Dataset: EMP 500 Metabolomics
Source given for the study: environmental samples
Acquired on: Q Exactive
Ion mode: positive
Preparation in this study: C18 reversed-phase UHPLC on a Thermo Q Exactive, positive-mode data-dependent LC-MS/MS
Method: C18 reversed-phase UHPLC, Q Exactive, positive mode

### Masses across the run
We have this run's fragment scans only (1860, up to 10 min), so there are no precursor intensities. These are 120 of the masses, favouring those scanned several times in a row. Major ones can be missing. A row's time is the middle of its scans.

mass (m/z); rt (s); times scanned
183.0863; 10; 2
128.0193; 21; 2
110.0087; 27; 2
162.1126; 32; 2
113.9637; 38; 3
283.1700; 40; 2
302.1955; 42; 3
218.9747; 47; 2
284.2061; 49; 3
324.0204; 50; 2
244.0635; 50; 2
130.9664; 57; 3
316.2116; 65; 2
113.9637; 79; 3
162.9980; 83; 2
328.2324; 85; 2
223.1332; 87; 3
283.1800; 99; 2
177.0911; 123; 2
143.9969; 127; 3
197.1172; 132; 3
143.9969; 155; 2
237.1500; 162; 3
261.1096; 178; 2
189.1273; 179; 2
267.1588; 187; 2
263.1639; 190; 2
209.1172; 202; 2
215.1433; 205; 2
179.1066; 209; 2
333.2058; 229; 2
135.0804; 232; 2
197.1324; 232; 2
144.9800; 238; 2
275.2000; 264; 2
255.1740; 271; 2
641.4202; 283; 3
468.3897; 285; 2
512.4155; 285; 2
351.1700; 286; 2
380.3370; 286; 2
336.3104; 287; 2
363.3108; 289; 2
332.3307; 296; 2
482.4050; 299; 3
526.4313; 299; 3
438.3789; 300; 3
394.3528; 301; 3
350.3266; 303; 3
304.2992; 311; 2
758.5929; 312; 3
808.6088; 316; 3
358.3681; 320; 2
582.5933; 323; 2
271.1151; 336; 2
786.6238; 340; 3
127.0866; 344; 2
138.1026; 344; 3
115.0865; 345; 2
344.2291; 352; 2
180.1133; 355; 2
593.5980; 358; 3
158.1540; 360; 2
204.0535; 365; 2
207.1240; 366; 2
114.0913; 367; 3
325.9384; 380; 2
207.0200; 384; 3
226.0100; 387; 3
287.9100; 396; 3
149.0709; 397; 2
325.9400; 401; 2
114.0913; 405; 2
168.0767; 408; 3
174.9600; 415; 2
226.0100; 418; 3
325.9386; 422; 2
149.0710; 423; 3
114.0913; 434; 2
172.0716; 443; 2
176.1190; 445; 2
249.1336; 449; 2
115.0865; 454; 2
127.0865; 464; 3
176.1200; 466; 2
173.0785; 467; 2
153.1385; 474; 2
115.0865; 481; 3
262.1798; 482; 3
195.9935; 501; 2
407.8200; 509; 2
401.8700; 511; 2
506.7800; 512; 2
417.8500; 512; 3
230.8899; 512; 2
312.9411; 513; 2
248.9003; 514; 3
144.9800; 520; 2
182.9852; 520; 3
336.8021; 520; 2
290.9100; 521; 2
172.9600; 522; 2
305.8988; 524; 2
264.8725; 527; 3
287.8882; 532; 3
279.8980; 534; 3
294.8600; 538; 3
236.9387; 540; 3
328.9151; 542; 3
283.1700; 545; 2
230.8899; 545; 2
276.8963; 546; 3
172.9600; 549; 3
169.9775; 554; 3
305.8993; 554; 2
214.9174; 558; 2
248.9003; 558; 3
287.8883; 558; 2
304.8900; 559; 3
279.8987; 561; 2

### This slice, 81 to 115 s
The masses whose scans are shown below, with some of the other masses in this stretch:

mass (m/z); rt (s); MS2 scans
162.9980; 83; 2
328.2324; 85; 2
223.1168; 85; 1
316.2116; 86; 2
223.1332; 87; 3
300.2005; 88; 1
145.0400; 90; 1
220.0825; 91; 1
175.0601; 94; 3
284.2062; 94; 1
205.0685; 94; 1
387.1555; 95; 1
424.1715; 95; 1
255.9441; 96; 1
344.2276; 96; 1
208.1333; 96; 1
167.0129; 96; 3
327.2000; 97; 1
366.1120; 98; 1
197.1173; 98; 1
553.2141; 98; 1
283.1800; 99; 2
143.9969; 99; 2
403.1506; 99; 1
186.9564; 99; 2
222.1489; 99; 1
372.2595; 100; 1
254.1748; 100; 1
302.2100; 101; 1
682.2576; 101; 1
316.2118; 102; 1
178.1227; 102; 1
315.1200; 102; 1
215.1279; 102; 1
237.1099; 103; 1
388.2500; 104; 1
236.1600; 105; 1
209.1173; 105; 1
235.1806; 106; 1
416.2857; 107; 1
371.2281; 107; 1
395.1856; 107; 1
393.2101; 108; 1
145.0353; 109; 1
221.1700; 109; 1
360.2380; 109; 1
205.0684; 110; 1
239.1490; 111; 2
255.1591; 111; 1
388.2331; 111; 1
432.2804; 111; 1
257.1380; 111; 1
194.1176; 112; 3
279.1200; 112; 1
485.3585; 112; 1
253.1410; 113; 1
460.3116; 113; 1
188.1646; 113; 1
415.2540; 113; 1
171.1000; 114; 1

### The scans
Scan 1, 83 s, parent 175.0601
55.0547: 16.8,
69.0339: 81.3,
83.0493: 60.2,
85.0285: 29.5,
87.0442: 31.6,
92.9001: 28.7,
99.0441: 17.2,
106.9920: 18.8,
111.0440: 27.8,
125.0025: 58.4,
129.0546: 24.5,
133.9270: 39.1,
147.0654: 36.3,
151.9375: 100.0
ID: Composition C7H11O5+; not identified further. (p = 0.99).
Chance of each structure: 29% O=COC1COC2C(O)COC12 as [M+H]+; 6% O=COC(CO)C1OCC(O)C1O as [M+H-H2O]+; 3% [2-(3,4-dihydroxyoxolan-2-yl)-2-hydroxyethyl] formate, O=COCC(O)C1OCC(O)C1O as [M+H-H2O]+; 62% none of these
Assigned peaks: 55.0547 C4H7+; 69.0339 C4H5O+; 83.0493 C5H7O+ (loss of C2H4O4); 85.0285 C4H5O2+ (loss of C3H6O3); 87.0442 C4H7O2+ (loss of C3H4O3); 99.0441 C5H7O2+ (loss of C2H4O3); 111.0440 C6H7O2+ (loss of CH2O2 + H2O); 129.0546 C6H9O3+ (loss of CH2O2); 147.0654 C6H11O4+ (loss of CO)

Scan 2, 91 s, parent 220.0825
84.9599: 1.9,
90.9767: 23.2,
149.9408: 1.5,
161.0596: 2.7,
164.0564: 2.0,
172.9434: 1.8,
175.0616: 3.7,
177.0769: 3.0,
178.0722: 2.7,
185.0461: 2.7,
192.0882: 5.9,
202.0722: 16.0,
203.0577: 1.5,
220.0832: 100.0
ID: Composition C9H10N5O2+; not identified further. (p = 1.00).
Assigned peaks: 164.0564 C6H6N5O+ (loss of C3H4O); 175.0616 C8H7N4O+ (loss of CH3NO); 177.0769 C8H9N4O+ (loss of HNCO); 178.0722 C7H8N5O+ (loss of C2H2O); 185.0461 C9H5N4O+ (loss of H2O + NH3); 192.0882 C8H10N5O+ (loss of CO); 202.0722 C9H8N5O+ (loss of H2O); 220.0832 precursor

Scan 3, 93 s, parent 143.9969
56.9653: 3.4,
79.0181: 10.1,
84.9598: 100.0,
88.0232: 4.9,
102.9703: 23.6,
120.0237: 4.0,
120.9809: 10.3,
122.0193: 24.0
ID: Reads as inorganic or metal-containing ion. (p = 0.80)

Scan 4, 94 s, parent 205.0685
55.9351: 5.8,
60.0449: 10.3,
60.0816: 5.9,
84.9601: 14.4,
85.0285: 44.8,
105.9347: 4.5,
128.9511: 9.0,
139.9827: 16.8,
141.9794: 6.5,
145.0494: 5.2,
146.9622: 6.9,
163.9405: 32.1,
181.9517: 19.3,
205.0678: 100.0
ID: Likely Mannitol, OCC(O)C(O)C(O)C(O)CO or a close isomer (C6H14O6, [M+Na]+).

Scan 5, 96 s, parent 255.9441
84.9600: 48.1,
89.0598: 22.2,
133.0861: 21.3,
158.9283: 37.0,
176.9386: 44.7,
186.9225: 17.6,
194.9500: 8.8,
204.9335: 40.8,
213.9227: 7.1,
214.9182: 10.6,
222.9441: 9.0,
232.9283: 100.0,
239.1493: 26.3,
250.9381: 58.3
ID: Reads as inorganic or metal-containing ion. (p = 0.80)

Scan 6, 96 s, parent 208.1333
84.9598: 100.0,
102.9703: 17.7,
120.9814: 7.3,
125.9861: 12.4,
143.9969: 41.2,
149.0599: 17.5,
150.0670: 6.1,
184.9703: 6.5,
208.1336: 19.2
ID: Tentative composition C12H18NO2+. Much of the strong signal is not assigned to this ion.

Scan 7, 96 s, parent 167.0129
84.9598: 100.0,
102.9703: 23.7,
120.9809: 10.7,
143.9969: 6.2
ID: Reads as inorganic or metal-containing ion. (p = 0.80)

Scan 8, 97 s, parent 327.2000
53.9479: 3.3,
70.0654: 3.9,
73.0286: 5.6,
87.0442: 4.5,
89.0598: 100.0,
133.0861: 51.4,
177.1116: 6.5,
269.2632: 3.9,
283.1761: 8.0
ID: Likely heptaethylene glycol, OCCOCCOCCOCCOCCOCCOCCO (C14H30O8, [M+H]+). (p = 0.74). Class: Organooxygen compounds.
Chance of each structure for C14H30O8 [M+H]+: 74% heptaethylene glycol, OCCOCCOCCOCCOCCOCCOCCO; 26% none of these
Assigned peaks: 73.0286 C3H5O2+; 87.0442 C4H7O2+; 89.0598 C4H9O2+; 133.0861 C6H13O3+; 177.1116 C8H17O4+; 283.1761 C12H27O7+ (loss of C2H4O)

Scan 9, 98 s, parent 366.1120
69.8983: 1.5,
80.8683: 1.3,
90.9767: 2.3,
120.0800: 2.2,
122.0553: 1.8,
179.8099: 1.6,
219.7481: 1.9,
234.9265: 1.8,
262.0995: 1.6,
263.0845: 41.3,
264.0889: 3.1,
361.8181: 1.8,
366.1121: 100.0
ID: Ranked ion formulas (unconfirmed): C16H20N3O5S+, score 0.54. If right, neutral C16H19N3O5S, [M+H]+. Assuming C16H20N3O5S+: peaks explained: 263.0845 C13H15N2O2S+, 120.0800 C8H10N+.

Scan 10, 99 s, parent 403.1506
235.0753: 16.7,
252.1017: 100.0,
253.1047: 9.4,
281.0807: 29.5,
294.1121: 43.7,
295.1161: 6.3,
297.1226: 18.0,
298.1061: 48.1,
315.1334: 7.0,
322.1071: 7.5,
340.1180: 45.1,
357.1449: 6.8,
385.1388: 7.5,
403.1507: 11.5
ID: Tentative composition C20H23N2O7+. (p = 0.69).
Chance of each structure for C20H22N2O7 [M+H]+: 12% CC(=O)NC(Cc1ccc(O)c(-c2cc(CC(N)C(=O)O)ccc2O)c1)C(=O)O (in silico); 88% none of these
Assigned peaks: 235.0753 C16H11O2+; 252.1017 C16H14NO2+; 281.0807 C17H13O4+; 294.1121 C18H16NO3+; 297.1226 C17H17N2O3+; 298.1061 C17H16NO4+; 315.1334 C17H19N2O4+ (loss of C3H4O3); 322.1071 C19H16NO4+; 340.1180 C19H18NO5+ (loss of CH5NO2); 357.1449 C19H21N2O5+ (loss of CH2O2); 385.1388 C20H21N2O6+ (loss of H2O); 403.1507 precursor

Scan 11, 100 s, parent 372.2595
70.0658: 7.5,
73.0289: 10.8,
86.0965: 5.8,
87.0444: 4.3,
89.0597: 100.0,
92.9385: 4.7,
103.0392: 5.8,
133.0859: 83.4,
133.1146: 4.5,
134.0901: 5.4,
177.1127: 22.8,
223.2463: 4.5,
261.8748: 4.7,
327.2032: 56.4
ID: C16H38NO8+; most likely C16H34O8 as [M+NH4]+. No structure assigned. (p = 0.85). Class: Organooxygen compounds.
Assigned peaks: 73.0289 C3H5O2+; 87.0444 C4H7O2+; 89.0597 C4H9O2+; 103.0392 C4H7O3+; 133.0859 C6H13O3+; 177.1127 C8H17O4+; 327.2032 C14H31O8+ (loss of C2H7N)

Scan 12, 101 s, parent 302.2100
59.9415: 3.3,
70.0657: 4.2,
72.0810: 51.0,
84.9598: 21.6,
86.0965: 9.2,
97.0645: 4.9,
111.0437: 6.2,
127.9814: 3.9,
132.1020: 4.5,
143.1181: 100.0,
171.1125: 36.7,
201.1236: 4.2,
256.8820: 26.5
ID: By mass alone: 86.0965 C5H12N+, 72.0810 C4H10N+.

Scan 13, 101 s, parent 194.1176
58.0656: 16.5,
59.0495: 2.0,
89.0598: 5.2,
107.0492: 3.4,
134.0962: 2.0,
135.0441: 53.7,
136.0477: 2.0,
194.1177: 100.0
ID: C11H16NO2+; most likely C11H16NO2 as [M]+. No structure assigned. (p = 0.87).
Chance of each structure for C11H16NO2 [M]+: 57% (4-carboxyphenyl)methyl-trimethylazanium, C[N+](C)(C)Cc1ccc(C(=O)O)cc1; 6% (3-carboxyphenyl)methyl-trimethylazanium, C[N+](C)(C)Cc1cccc(C(=O)O)c1; 37% none of these
Assigned peaks: 58.0656 C3H8N+; 107.0492 C7H7O+ (loss of C4H9NO); 135.0441 C8H7O2+ (loss of C3H9N); 194.1177 precursor

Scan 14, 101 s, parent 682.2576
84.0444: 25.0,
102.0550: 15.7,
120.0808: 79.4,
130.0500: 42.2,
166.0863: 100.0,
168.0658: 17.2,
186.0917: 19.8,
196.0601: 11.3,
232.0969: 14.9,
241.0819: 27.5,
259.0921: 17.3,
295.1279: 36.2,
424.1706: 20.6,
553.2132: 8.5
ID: Tentatively NC(CCC(=O)NC(CCC(=O)NC(CCC(=O)NC(CCC(=O)NC(Cc1ccccc1)C(=O)O)C(=O)O)C(=O)O)C(=O)O)C(=O)O (C29H39N5O14, [M+H]+). (p = 0.60). Class: Carboxylic acids and derivatives.
Chance of each structure for C29H39N5O14 [M+H]+: 60% NC(CCC(=O)NC(CCC(=O)NC(CCC(=O)NC(CCC(=O)NC(Cc1ccccc1)C(=O)O)C(=O)O)C(=O)O)C(=O)O)C(=O)O; 40% none of these
Assigned peaks: 84.0444 C4H6NO+; 102.0550 C4H8NO2+; 120.0808 C8H10N+; 130.0500 C5H8NO3+; 166.0863 C9H12NO2+; 168.0658 C8H10NO3+; 186.0917 C12H12NO+; 196.0601 C9H10NO4+; 232.0969 C13H14NO3+; 241.0819 C10H13N2O5+; 259.0921 C10H15N2O6+; 424.1706 C19H26N3O8+; 553.2132 C24H33N4O11+

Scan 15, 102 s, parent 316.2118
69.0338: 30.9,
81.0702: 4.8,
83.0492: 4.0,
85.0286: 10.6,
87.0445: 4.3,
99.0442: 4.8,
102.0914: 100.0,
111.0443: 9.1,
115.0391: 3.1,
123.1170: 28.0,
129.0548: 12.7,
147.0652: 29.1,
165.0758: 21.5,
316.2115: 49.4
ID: Tentative composition C16H30NO5+. (p = 0.81).
Assigned peaks: 69.0338 C4H5O+; 81.0702 C6H9+; 83.0492 C5H7O+; 85.0286 C4H5O2+; 87.0445 C4H7O2+; 99.0442 C5H7O2+; 102.0914 C5H12NO+; 111.0443 C6H7O2+; 123.1170 C9H15+; 129.0548 C6H9O3+; 147.0652 C6H11O4+; 165.0758 C6H13O5+; 316.2115 precursor

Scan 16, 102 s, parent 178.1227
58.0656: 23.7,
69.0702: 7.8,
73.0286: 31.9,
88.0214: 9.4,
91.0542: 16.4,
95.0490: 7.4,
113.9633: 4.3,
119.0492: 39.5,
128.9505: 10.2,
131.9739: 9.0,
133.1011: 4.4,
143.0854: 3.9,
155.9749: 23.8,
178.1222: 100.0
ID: Tentative composition C11H16NO+. (p = 0.57).
Chance of each structure for C11H16NO [M]+: 17% trimethyl(phenacyl)azanium, C[N+](C)(C)CC(=O)c1ccccc1; 15% (2-formylphenyl)methyl-trimethylazanium, C[N+](C)(C)Cc1ccccc1C=O; 3% (3-formylphenyl)methyl-trimethylazanium, C[N+](C)(C)Cc1cccc(C=O)c1; 65% none of these
Assigned peaks: 58.0656 C3H8N+; 69.0702 C5H9+; 91.0542 C7H7+ (loss of C4H9NO); 95.0490 C6H7O+ (loss of C5H9N); 119.0492 C8H7O+ (loss of C3H9N); 133.1011 C10H13+ (loss of CH3NO); 143.0854 C11H11+ (loss of H2O + NH3); 178.1222 precursor

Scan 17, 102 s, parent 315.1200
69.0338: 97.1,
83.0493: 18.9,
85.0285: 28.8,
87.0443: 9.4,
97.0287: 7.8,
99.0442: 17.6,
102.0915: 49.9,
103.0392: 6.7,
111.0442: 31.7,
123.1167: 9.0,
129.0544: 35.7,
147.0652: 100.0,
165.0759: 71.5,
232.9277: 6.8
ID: By mass alone: 123.1167 C9H15+, 111.0442 C6H7O2+, 103.0392 C4H7O3+, 102.0915 C5H12NO+, 99.0442 C5H7O2+, 97.0287 C5H5O2+, 87.0443 C4H7O2+, 85.0285 C4H5O2+, 83.0493 C5H7O+, 69.0338 C4H5O+.

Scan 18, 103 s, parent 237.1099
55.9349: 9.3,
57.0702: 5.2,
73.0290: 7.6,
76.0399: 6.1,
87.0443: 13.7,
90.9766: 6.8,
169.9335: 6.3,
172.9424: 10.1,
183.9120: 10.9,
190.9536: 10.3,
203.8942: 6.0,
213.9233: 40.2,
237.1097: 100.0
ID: By mass alone: 87.0443 C4H7O2+, 76.0399 C2H6NO2+, 73.0290 C3H5O2+, 57.0702 C4H9+.

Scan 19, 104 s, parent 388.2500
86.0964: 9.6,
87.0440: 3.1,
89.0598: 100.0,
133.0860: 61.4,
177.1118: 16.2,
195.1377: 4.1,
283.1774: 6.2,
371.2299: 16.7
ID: By mass alone: 89.0598 C4H9O2+, 86.0964 C5H12N+. Often a marker: 89.0598 (polyethylene glycol unit); isomers are possible.

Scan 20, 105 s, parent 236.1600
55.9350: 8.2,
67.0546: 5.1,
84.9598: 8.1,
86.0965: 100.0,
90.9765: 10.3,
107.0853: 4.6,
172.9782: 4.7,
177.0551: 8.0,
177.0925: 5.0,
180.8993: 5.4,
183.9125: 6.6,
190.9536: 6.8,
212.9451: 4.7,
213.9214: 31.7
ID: By mass alone: 86.0965 C5H12N+. Often a marker: 86.0965 (leucine or isoleucine immonium); isomers are possible.

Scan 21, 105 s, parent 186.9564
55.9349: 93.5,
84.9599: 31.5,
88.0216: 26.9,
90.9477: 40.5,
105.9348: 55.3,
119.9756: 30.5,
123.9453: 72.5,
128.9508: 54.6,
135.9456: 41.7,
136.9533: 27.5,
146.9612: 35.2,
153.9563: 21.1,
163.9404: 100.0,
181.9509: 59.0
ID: Reads as inorganic or metal-containing ion. (p = 0.80)

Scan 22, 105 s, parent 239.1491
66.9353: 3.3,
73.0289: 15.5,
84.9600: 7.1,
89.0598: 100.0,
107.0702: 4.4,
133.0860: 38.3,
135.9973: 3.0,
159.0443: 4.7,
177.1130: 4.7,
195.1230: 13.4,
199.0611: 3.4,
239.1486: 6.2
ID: Likely pentaethylene glycol, OCCOCCOCCOCCOCCO (C10H22O6, [M+H]+). (p = 0.86). Class: Organooxygen compounds.
Chance of each structure for C10H22O6 [M+H]+: 86% pentaethylene glycol, OCCOCCOCCOCCOCCO; 14% none of these
Assigned peaks: 73.0289 C3H5O2+; 89.0598 C4H9O2+; 107.0702 C4H11O3+; 133.0860 C6H13O3+; 177.1130 C8H17O4+ (loss of C2H6O2); 195.1230 C8H19O5+ (loss of C2H4O); 239.1486 precursor

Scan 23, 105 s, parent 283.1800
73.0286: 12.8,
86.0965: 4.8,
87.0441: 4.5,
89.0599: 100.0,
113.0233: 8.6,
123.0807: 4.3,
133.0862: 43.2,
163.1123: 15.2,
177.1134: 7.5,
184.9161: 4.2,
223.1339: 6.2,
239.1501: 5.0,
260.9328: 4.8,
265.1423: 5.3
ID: Composition C18H23N2O+; not identified further. This scan alone may not settle the call. Much of the strong signal is not assigned to this ion.

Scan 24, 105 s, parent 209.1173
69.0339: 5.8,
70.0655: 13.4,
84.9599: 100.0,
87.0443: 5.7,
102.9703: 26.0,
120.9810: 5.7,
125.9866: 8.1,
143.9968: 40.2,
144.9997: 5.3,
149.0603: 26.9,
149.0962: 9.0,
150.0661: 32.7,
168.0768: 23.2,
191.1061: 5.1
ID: By mass alone: 168.0768 C7H10N3O2+, 149.0962 C10H13O+, 87.0443 C4H7O2+, 70.0655 C4H8N+, 69.0339 C4H5O+.

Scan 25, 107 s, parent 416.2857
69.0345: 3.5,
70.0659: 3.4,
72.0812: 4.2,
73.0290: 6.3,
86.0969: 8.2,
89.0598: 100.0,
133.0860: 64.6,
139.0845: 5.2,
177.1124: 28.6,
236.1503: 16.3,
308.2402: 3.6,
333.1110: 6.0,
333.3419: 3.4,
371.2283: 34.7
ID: C18H42NO9+; most likely C18H38O9 as [M+NH4]+. No structure assigned. (p = 0.81). Class: Organooxygen compounds.
Chance of each structure for C18H38O9 [M+NH4]+: 41% 3,6,9,12,15,18,21,24-octaoxahexacosan-1-ol, CCOCCOCCOCCOCCOCCOCCOCCOCCO; 59% none of these
Assigned peaks: 73.0290 C3H5O2+; 89.0598 C4H9O2+; 133.0860 C6H13O3+; 177.1124 C8H17O4+; 371.2283 C16H35O9+ (loss of C2H7N)

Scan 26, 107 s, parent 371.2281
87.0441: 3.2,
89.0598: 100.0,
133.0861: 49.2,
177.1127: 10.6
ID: Likely Octaethylene glycol, OCCOCCOCCOCCOCCOCCOCCOCCO (C16H34O9, [M+H]+). (p = 0.73). Class: Organooxygen compounds.
Chance of each structure for C16H34O9 [M+H]+: 73% Octaethylene glycol, OCCOCCOCCOCCOCCOCCOCCOCCO; 27% none of these
Assigned peaks: 89.0598 C4H9O2+; 133.0861 C6H13O3+; 177.1127 C8H17O4+

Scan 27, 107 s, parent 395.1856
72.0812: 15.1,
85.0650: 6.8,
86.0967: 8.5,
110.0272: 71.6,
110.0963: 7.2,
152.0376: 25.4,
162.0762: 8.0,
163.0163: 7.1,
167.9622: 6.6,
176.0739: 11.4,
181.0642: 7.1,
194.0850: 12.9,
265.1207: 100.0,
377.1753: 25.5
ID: Precursor loses H2O to 377.1753. By mass alone: 110.0963 C7H12N+, 86.0967 C5H12N+, 85.0650 C5H9O+, 72.0812 C4H10N+.

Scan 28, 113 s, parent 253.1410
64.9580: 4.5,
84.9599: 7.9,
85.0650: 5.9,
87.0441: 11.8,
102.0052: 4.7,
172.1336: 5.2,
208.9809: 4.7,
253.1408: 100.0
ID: Tentative composition C12H22NaO4+.

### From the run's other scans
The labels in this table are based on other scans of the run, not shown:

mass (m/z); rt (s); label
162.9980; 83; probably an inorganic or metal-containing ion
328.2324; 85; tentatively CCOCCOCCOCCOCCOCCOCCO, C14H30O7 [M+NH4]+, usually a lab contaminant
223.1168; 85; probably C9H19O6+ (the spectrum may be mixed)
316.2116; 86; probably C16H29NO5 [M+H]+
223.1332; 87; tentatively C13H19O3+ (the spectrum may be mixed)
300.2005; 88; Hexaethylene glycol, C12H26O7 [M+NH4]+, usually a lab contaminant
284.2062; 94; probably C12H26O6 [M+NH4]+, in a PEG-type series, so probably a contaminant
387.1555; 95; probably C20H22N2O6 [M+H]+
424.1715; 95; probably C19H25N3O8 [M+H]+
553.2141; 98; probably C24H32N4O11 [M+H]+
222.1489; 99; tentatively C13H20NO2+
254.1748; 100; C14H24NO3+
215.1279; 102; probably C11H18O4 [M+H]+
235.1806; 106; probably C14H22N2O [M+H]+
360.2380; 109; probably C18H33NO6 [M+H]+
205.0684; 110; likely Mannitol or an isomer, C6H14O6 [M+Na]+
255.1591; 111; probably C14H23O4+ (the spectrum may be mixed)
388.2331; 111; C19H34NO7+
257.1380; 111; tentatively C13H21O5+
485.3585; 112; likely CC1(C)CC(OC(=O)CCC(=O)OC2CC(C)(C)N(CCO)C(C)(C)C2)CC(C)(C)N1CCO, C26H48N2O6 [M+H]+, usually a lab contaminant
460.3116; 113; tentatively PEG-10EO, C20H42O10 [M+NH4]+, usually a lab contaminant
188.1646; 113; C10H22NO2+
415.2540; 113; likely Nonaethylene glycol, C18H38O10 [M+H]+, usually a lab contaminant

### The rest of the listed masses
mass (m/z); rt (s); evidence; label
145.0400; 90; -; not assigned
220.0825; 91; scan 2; C9H10N5O2+
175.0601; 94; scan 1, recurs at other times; C7H11O5+ (perhaps background, or a peak's tail)
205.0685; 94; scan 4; likely Mannitol or an isomer, C6H14O6 [M+Na]+
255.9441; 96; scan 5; probably an inorganic or metal-containing ion
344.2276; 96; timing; probably [M+NH4]+ of the molecule that gives 327.2000 (likely heptaethylene glycol), usually a lab contaminant
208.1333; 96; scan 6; tentatively C12H18NO2+ (the spectrum may be mixed)
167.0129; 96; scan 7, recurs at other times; probably an inorganic or metal-containing ion (perhaps background, or a peak's tail)
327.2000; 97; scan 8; likely heptaethylene glycol, C14H30O8 [M+H]+, usually a lab contaminant
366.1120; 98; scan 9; not assigned
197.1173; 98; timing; probably [M+H-H2O]+ of the molecule that gives 215.1279 (C11H18O4)
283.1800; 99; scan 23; probably C18H23N2O+ (the spectrum may be mixed)
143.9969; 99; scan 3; probably an inorganic or metal-containing ion
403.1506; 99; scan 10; tentatively C20H23N2O7+
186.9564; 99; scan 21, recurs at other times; probably an inorganic or metal-containing ion (perhaps background, or a peak's tail)
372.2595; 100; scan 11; probably C16H34O8 [M+NH4]+, in a PEG-type series, so probably a contaminant
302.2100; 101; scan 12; not assigned
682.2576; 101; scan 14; tentatively NC(CCC(=O)NC(CCC(=O)NC(CCC(=O)NC(CCC(=O)NC(Cc1ccccc1)C(=O)O)C(=O)O)C(=O)O)C(=O)O)C(=O)O, C29H39N5O14 [M+H]+
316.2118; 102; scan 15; tentatively C16H30NO5+
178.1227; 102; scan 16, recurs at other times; tentatively C11H16NO+ (perhaps background, or a peak's tail)
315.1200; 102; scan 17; not assigned
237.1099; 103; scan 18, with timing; probably [M+Na]+ of the molecule that gives 215.1279 (C11H18O4)
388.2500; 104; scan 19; not assigned
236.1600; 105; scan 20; not assigned
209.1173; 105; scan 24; not assigned
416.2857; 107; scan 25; probably C18H38O9 [M+NH4]+, in a PEG-type series, so probably a contaminant
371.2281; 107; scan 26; likely Octaethylene glycol, C16H34O9 [M+H]+, usually a lab contaminant
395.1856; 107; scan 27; not assigned
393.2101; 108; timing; probably [M+Na]+ of the molecule that gives 371.2281 (likely Octaethylene glycol), usually a lab contaminant
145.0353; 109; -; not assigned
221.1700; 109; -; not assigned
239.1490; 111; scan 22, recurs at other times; likely pentaethylene glycol, C10H22O6 [M+H]+, usually a lab contaminant (perhaps background, or a peak's tail)
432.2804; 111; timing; probably [M+NH4]+ of the molecule that gives 415.2540 (likely Nonaethylene glycol), usually a lab contaminant
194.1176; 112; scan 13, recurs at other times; probably C11H16NO2 [M]+ (perhaps background, or a peak's tail)
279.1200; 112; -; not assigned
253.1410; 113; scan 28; tentatively C12H22NaO4+
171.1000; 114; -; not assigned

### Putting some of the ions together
- At 97 s, 2 masses probably come from one molecule, likely heptaethylene glycol (C14H30O8), usually a lab contaminant: 327.2000 [M+H]+ and 344.2276 [M+NH4]+.
- At 102 s, 3 masses probably come from one molecule, C11H18O4: 215.1279 [M+H]+, 237.1099 [M+Na]+ and 197.1173 [M+H-H2O]+.
- At 107 s, 2 masses probably come from one molecule, likely Octaethylene glycol (C16H34O9), usually a lab contaminant: 371.2281 [M+H]+ and 393.2101 [M+Na]+.
- At 113 s, 2 masses probably come from one molecule, likely Nonaethylene glycol (C18H38O10), usually a lab contaminant: 415.2540 [M+H]+ and 432.2804 [M+NH4]+.